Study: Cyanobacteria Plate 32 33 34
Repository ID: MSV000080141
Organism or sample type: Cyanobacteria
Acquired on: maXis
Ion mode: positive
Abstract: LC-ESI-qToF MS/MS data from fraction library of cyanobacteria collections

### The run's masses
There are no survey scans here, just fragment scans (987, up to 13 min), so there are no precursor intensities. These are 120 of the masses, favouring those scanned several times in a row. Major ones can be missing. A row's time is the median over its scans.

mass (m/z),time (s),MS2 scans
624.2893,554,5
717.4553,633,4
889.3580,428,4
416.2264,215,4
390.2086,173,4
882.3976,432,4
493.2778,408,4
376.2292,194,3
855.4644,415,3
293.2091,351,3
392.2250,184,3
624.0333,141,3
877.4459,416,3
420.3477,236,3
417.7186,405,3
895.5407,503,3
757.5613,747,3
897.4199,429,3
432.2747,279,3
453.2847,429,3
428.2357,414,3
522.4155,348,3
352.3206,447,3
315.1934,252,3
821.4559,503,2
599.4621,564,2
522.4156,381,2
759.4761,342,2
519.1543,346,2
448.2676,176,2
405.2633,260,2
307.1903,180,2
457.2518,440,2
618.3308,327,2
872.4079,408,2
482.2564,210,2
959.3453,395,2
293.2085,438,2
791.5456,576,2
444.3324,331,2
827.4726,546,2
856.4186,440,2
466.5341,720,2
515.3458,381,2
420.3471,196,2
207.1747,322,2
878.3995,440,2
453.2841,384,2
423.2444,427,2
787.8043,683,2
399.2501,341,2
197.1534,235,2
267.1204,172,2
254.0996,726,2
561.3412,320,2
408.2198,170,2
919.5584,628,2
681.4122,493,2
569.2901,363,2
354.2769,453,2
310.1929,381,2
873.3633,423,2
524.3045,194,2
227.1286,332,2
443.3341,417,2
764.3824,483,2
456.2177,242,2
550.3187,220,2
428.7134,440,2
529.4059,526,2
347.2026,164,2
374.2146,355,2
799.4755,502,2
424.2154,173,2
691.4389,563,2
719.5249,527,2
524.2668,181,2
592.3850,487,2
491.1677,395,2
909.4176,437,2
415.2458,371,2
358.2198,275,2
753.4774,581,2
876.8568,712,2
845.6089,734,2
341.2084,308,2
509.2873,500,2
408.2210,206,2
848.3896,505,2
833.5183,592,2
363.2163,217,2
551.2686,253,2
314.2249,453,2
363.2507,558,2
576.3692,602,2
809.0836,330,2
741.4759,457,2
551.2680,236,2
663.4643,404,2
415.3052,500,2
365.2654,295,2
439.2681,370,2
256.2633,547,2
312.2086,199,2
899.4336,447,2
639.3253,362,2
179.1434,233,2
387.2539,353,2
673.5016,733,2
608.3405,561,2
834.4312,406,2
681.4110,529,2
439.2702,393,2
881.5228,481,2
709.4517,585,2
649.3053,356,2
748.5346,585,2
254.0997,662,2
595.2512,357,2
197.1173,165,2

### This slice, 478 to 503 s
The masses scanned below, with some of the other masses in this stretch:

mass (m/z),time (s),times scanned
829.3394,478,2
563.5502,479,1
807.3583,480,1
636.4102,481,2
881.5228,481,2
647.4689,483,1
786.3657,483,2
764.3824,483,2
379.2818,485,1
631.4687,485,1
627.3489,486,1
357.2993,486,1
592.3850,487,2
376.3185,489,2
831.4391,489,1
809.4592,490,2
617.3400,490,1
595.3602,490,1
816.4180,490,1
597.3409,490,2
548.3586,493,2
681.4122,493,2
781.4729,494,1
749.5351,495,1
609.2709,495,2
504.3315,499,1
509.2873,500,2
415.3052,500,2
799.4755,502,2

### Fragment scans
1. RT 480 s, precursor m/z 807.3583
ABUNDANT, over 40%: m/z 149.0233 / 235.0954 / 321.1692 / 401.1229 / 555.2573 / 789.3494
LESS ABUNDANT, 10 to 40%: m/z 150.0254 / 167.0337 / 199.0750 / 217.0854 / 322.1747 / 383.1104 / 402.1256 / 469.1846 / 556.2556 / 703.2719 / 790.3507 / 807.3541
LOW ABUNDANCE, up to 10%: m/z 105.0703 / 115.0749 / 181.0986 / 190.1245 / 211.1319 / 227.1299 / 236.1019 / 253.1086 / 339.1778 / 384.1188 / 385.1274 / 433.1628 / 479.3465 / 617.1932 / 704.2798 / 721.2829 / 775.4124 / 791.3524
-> Precursor loses H2O to 789.3494. Small ions: 105.0703 C8H9+.

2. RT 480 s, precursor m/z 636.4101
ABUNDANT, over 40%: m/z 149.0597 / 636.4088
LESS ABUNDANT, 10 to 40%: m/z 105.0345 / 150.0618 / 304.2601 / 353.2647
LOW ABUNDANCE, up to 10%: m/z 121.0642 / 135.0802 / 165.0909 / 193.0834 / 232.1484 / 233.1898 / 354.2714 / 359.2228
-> Ion C35H58NO9+, likely [M+NH4]+ of C35H54O9; structure open. Likely class: Benzene and substituted derivatives.
Possible structures for C35H54O9 [M+NH4]+ (probability): CC(C)(C)CC(C)(C)c1ccc(OCCOCCOCCOCCOCCOCCOCCOC(=O)c2ccccc2)cc1 (in silico) 17%; CCCCCCCCc1ccc(OCCOCCOCCOCCOCCOCCOCCOC(=O)c2ccccc2)cc1 4%; not listed 79%
Peak formulas, by exact mass: m/z 105.0345 C7H5O+; m/z 121.0642 C8H9O+; m/z 135.0802 C9H11O+; m/z 149.0597 C9H9O2+; m/z 165.0909 C10H13O2+; m/z 233.1898 C16H25O+; m/z 359.2228 C22H31O4+; m/z 636.4088 precursor

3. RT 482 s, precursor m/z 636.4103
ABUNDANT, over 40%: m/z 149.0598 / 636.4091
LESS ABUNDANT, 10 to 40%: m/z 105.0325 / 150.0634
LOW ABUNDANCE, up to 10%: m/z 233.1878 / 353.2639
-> Ion C35H58NO9+, likely [M+NH4]+ of C35H54O9; structure open.
Possible structures for C35H54O9 [M+NH4]+ (probability): CC(C)(C)CC(C)(C)c1ccc(OCCOCCOCCOCCOCCOCCOCCOC(=O)c2ccccc2)cc1 (in silico) 17%; CCCCCCCCc1ccc(OCCOCCOCCOCCOCCOCCOCCOC(=O)c2ccccc2)cc1 4%; not listed 79%
Peak formulas, by exact mass: m/z 105.0325 C7H5O+; m/z 149.0598 C9H9O2+; m/z 636.4091 precursor

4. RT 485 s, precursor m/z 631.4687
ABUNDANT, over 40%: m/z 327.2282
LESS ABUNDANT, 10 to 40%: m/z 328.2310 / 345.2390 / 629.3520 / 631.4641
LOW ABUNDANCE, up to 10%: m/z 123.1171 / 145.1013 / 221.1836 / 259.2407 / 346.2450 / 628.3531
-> Ion formula probably C40H64NaO4+.
Peak formulas, by exact mass: m/z 123.1171 C9H15+; m/z 145.1013 C11H13+; m/z 327.2282 C20H32NaO2+; m/z 345.2390 C20H34NaO3+; m/z 631.4641 precursor

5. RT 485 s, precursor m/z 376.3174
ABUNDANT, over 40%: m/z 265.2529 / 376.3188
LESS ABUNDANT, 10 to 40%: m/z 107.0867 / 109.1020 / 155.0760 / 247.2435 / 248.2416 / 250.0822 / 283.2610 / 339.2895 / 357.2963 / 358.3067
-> Ion formula probably C22H43NNaO2+. Another ion of the same compound would help confirm this.
Peak formulas, by exact mass: m/z 109.1020 C8H13+; m/z 247.2435 C18H31+; m/z 265.2529 C18H33O+; m/z 358.3067 C22H41NNaO+ (H2O lost); m/z 376.3188 precursor

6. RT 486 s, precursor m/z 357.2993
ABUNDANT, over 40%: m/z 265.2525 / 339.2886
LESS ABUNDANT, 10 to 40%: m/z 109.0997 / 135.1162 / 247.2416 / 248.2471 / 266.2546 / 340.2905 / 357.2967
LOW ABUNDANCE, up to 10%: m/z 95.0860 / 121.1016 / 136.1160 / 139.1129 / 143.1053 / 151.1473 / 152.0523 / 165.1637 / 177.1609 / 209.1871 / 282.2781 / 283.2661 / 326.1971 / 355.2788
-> Ion C21H41O4+, likely [M+H]+ of C21H40O4; structure open.
Peak formulas, by exact mass: m/z 95.0860 C7H11+; m/z 121.1016 C9H13+; m/z 135.1162 C10H15+; m/z 151.1473 C11H19+; m/z 165.1637 C12H21+; m/z 247.2416 C18H31+; m/z 265.2525 C18H33O+ (C3H8O3 lost); m/z 339.2886 C21H39O3+ (H2O lost); m/z 357.2967 precursor

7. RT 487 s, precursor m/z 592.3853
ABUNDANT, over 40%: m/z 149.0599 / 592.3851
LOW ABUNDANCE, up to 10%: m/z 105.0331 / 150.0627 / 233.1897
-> Ion C33H54NO8+, likely [M+NH4]+ of C33H50O8; structure open.
Possible structures for C33H50O8 [M+NH4]+ (probability): CCCCCCCCc1ccc(OCCOCCOCCOCCOCCOCCOC(=O)c2ccccc2)cc1 16%; CC(C)(C)CC(C)(C)c1ccc(OCCOCCOCCOCCOCCOCCOC(=O)c2ccccc2)cc1 (in silico) 15%; not listed 69%
Peak formulas, by exact mass: m/z 105.0331 C7H5O+; m/z 149.0599 C9H9O2+; m/z 233.1897 C16H25O+; m/z 592.3851 precursor

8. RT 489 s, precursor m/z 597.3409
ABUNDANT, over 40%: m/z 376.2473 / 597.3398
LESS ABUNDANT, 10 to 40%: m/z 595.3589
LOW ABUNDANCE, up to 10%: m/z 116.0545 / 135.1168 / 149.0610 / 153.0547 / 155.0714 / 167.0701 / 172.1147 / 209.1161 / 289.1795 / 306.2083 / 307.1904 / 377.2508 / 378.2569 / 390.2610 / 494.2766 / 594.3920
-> Elutes with scan 7, and together they fit one molecule, C33H50O8, as [M+NH4]+ there and [M+Na]+ here. So this ion is probably C33H50NaO8+.
Peak formulas, by exact mass: m/z 135.1168 C10H15+; m/z 153.0547 C8H9O3+; m/z 167.0701 C9H11O3+; m/z 289.1795 C18H25O3+; m/z 307.1904 C18H27O4+; m/z 597.3398 precursor

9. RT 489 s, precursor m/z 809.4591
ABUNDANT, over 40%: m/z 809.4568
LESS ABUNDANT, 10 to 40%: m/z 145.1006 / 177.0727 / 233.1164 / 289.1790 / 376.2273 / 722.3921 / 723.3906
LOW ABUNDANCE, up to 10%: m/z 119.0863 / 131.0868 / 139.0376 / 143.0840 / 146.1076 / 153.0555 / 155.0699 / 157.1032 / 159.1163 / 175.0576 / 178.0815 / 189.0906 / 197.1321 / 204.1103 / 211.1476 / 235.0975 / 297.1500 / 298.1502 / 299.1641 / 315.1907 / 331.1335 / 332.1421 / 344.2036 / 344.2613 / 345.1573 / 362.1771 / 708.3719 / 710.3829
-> Small ions: 159.1163 C12H15+, 153.0555 C8H9O3+, 145.1006 C11H13+, 119.0863 C9H11+.

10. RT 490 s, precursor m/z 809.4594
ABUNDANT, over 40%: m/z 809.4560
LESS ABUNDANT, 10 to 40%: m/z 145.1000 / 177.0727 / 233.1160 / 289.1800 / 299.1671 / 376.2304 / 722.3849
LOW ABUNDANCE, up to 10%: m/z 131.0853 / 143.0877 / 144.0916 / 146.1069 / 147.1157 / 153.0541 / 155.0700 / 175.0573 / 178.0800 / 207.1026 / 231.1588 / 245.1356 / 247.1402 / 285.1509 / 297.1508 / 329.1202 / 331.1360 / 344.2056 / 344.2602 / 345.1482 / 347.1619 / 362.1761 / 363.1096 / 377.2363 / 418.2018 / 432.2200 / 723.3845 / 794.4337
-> Small ions: 131.0853 C10H11+.

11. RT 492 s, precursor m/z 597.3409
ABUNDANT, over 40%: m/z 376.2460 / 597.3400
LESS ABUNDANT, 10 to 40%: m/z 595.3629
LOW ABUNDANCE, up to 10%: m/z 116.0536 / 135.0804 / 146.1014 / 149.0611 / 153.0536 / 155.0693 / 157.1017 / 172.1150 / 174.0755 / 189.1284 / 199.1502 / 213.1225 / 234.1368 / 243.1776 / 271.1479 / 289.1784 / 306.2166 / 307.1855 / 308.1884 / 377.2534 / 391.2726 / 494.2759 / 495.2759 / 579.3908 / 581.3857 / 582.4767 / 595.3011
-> Elutes with scan 7, and together they fit one molecule, C33H50O8, as [M+NH4]+ there and [M+Na]+ here. So this ion is probably C33H50NaO8+.
Peak formulas, by exact mass: m/z 135.0804 C9H11O+; m/z 153.0536 C8H9O3+; m/z 155.0693 C8H11O3+; m/z 157.1017 C12H13+; m/z 189.1284 C13H17O+; m/z 271.1479 C21H19+; m/z 377.2534 C19H37O7+; m/z 495.2759 C30H39O6+; m/z 597.3400 precursor

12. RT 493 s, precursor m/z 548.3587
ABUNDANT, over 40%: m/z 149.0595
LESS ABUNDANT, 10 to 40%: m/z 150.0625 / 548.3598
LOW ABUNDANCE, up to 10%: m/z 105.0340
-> Ion C31H50NO7+, likely [M+NH4]+ of C31H46O7; structure open.
Possible structures for C31H46O7 [M+NH4]+ (probability): CC(C)(C)CC(C)(C)c1ccc(OCCOCCOCCOCCOCCOC(=O)c2ccccc2)cc1 (in silico) 16%; CCCCCCCCc1ccc(OCCOCCOCCOCCOCCOC(=O)c2ccccc2)cc1 14%; not listed 70%
Peak formulas, by exact mass: m/z 105.0340 C7H5O+; m/z 149.0595 C9H9O2+; m/z 548.3598 precursor

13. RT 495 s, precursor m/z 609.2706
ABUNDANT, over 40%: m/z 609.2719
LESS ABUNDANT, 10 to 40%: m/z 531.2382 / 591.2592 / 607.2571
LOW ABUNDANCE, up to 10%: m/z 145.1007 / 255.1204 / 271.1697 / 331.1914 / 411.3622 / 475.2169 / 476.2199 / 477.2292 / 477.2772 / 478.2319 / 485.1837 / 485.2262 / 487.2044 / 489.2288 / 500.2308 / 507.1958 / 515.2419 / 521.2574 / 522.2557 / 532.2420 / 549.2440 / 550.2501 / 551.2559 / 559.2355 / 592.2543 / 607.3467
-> Ion formula probably C35H37N4O6+.
Peak formulas, by exact mass: m/z 145.1007 C11H13+; m/z 255.1204 C11H17N3O4+•; m/z 271.1697 C18H23O2+; m/z 475.2169 C32H29NO3+•; m/z 477.2292 C30H29N4O2+; m/z 478.2319 C27H32N3O5+; m/z 487.2044 C32H27N2O3+; m/z 500.2308 C33H30N3O2+; m/z 507.1958 C34H25N3O2+•; m/z 521.2574 C32H33N4O3+ (C3H4O3 lost); m/z 531.2382 C33H31N4O3+ (C2H6O3 lost); m/z 551.2559 C34H35N2O5+ (CH2N2O lost); m/z 559.2355 C34H31N4O4+; m/z 591.2592 C35H35N4O5+ (H2O lost); m/z 609.2719 precursor

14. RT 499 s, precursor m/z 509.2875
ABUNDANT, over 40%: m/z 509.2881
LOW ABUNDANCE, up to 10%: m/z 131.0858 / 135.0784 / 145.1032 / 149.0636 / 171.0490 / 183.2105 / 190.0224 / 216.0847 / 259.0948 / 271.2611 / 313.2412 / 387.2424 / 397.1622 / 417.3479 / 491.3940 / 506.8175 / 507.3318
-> Ion formula C29H42NaO6+; adduct and structure open. Another ion of the same compound would help confirm this.

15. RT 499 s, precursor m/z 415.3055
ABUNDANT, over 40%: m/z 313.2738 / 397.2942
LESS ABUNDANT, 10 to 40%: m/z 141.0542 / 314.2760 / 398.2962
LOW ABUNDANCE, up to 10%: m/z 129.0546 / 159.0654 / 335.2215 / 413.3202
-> Ion formula probably C23H43O6+.
Peak formulas, by exact mass: m/z 129.0546 C6H9O3+; m/z 141.0542 C7H9O3+; m/z 159.0654 C7H11O4+; m/z 313.2738 C19H37O3+; m/z 335.2215 C20H31O4+; m/z 397.2942 C23H41O5+ (H2O lost)

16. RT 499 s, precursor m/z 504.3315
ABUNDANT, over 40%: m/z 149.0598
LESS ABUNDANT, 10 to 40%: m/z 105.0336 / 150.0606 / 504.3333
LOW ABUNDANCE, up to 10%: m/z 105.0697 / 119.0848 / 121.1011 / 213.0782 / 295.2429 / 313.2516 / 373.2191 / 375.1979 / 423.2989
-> Ion formula C29H46NO6+; adduct and structure open.
Peak formulas, by exact mass: m/z 105.0336 C7H5O+; m/z 105.0697 C8H9+; m/z 119.0848 C9H11+; m/z 121.1011 C9H13+; m/z 149.0598 C9H9O2+; m/z 295.2429 C22H31+; m/z 313.2516 C22H33O+; m/z 504.3333 precursor

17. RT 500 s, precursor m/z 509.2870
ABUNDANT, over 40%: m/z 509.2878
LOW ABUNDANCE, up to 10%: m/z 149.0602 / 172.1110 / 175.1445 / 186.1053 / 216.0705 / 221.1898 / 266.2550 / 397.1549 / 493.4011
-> Ion formula C29H42NaO6+; adduct and structure open. Another ion of the same compound would help confirm this.

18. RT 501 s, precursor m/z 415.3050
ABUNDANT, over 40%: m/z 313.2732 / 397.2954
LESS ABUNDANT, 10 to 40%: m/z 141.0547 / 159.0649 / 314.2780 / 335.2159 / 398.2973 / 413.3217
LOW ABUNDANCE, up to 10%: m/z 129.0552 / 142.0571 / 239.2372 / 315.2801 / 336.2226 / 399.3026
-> Ion formula probably C23H43O6+.
Peak formulas, by exact mass: m/z 129.0552 C6H9O3+; m/z 141.0547 C7H9O3+; m/z 159.0649 C7H11O4+; m/z 239.2372 C16H31O+; m/z 313.2732 C19H37O3+; m/z 397.2954 C23H41O5+ (H2O lost)

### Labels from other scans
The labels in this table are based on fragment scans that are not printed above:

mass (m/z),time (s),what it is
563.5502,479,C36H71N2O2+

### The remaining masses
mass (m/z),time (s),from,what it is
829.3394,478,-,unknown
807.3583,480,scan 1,unknown
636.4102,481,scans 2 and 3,"probably C35H54O9 [M+NH4]+, in a PEG-type series, so probably a contaminant"
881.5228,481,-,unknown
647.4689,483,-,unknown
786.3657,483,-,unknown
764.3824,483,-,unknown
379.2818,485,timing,probably [M+Na]+ of the molecule that gives 357.2993 (C21H40O4)
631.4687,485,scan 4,tentatively C40H64NaO4+
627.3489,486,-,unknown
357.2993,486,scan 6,probably C21H40O4 [M+H]+
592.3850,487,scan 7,"probably C33H50O8 [M+NH4]+, in a PEG-type series, so probably a contaminant"
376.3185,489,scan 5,tentatively C22H43NNaO2+
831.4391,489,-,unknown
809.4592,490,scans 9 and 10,unknown
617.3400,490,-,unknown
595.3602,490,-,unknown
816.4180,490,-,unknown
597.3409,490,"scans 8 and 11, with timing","probably [M+Na]+ of the molecule that gives 592.3850 (C33H50O8), in a PEG-type series, so probably a contaminant"
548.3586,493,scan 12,"probably C31H46O7 [M+NH4]+, in a PEG-type series, so probably a contaminant"
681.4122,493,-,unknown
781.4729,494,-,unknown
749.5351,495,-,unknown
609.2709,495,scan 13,tentatively C35H37N4O6+
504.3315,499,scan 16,"C29H46NO6+, in a PEG-type series, so probably a contaminant"
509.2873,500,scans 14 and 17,probably C29H42NaO6+
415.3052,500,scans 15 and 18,tentatively C23H43O6+
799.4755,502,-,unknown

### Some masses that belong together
- At 486 s, 2 masses probably come from one molecule, C21H40O4: 357.2993 [M+H]+ and 379.2818 [M+Na]+.
- At 487 s, 2 masses probably come from one molecule, C33H50O8, in a PEG-type series, so probably a contaminant: 592.3850 [M+NH4]+ and 597.3409 [M+Na]+.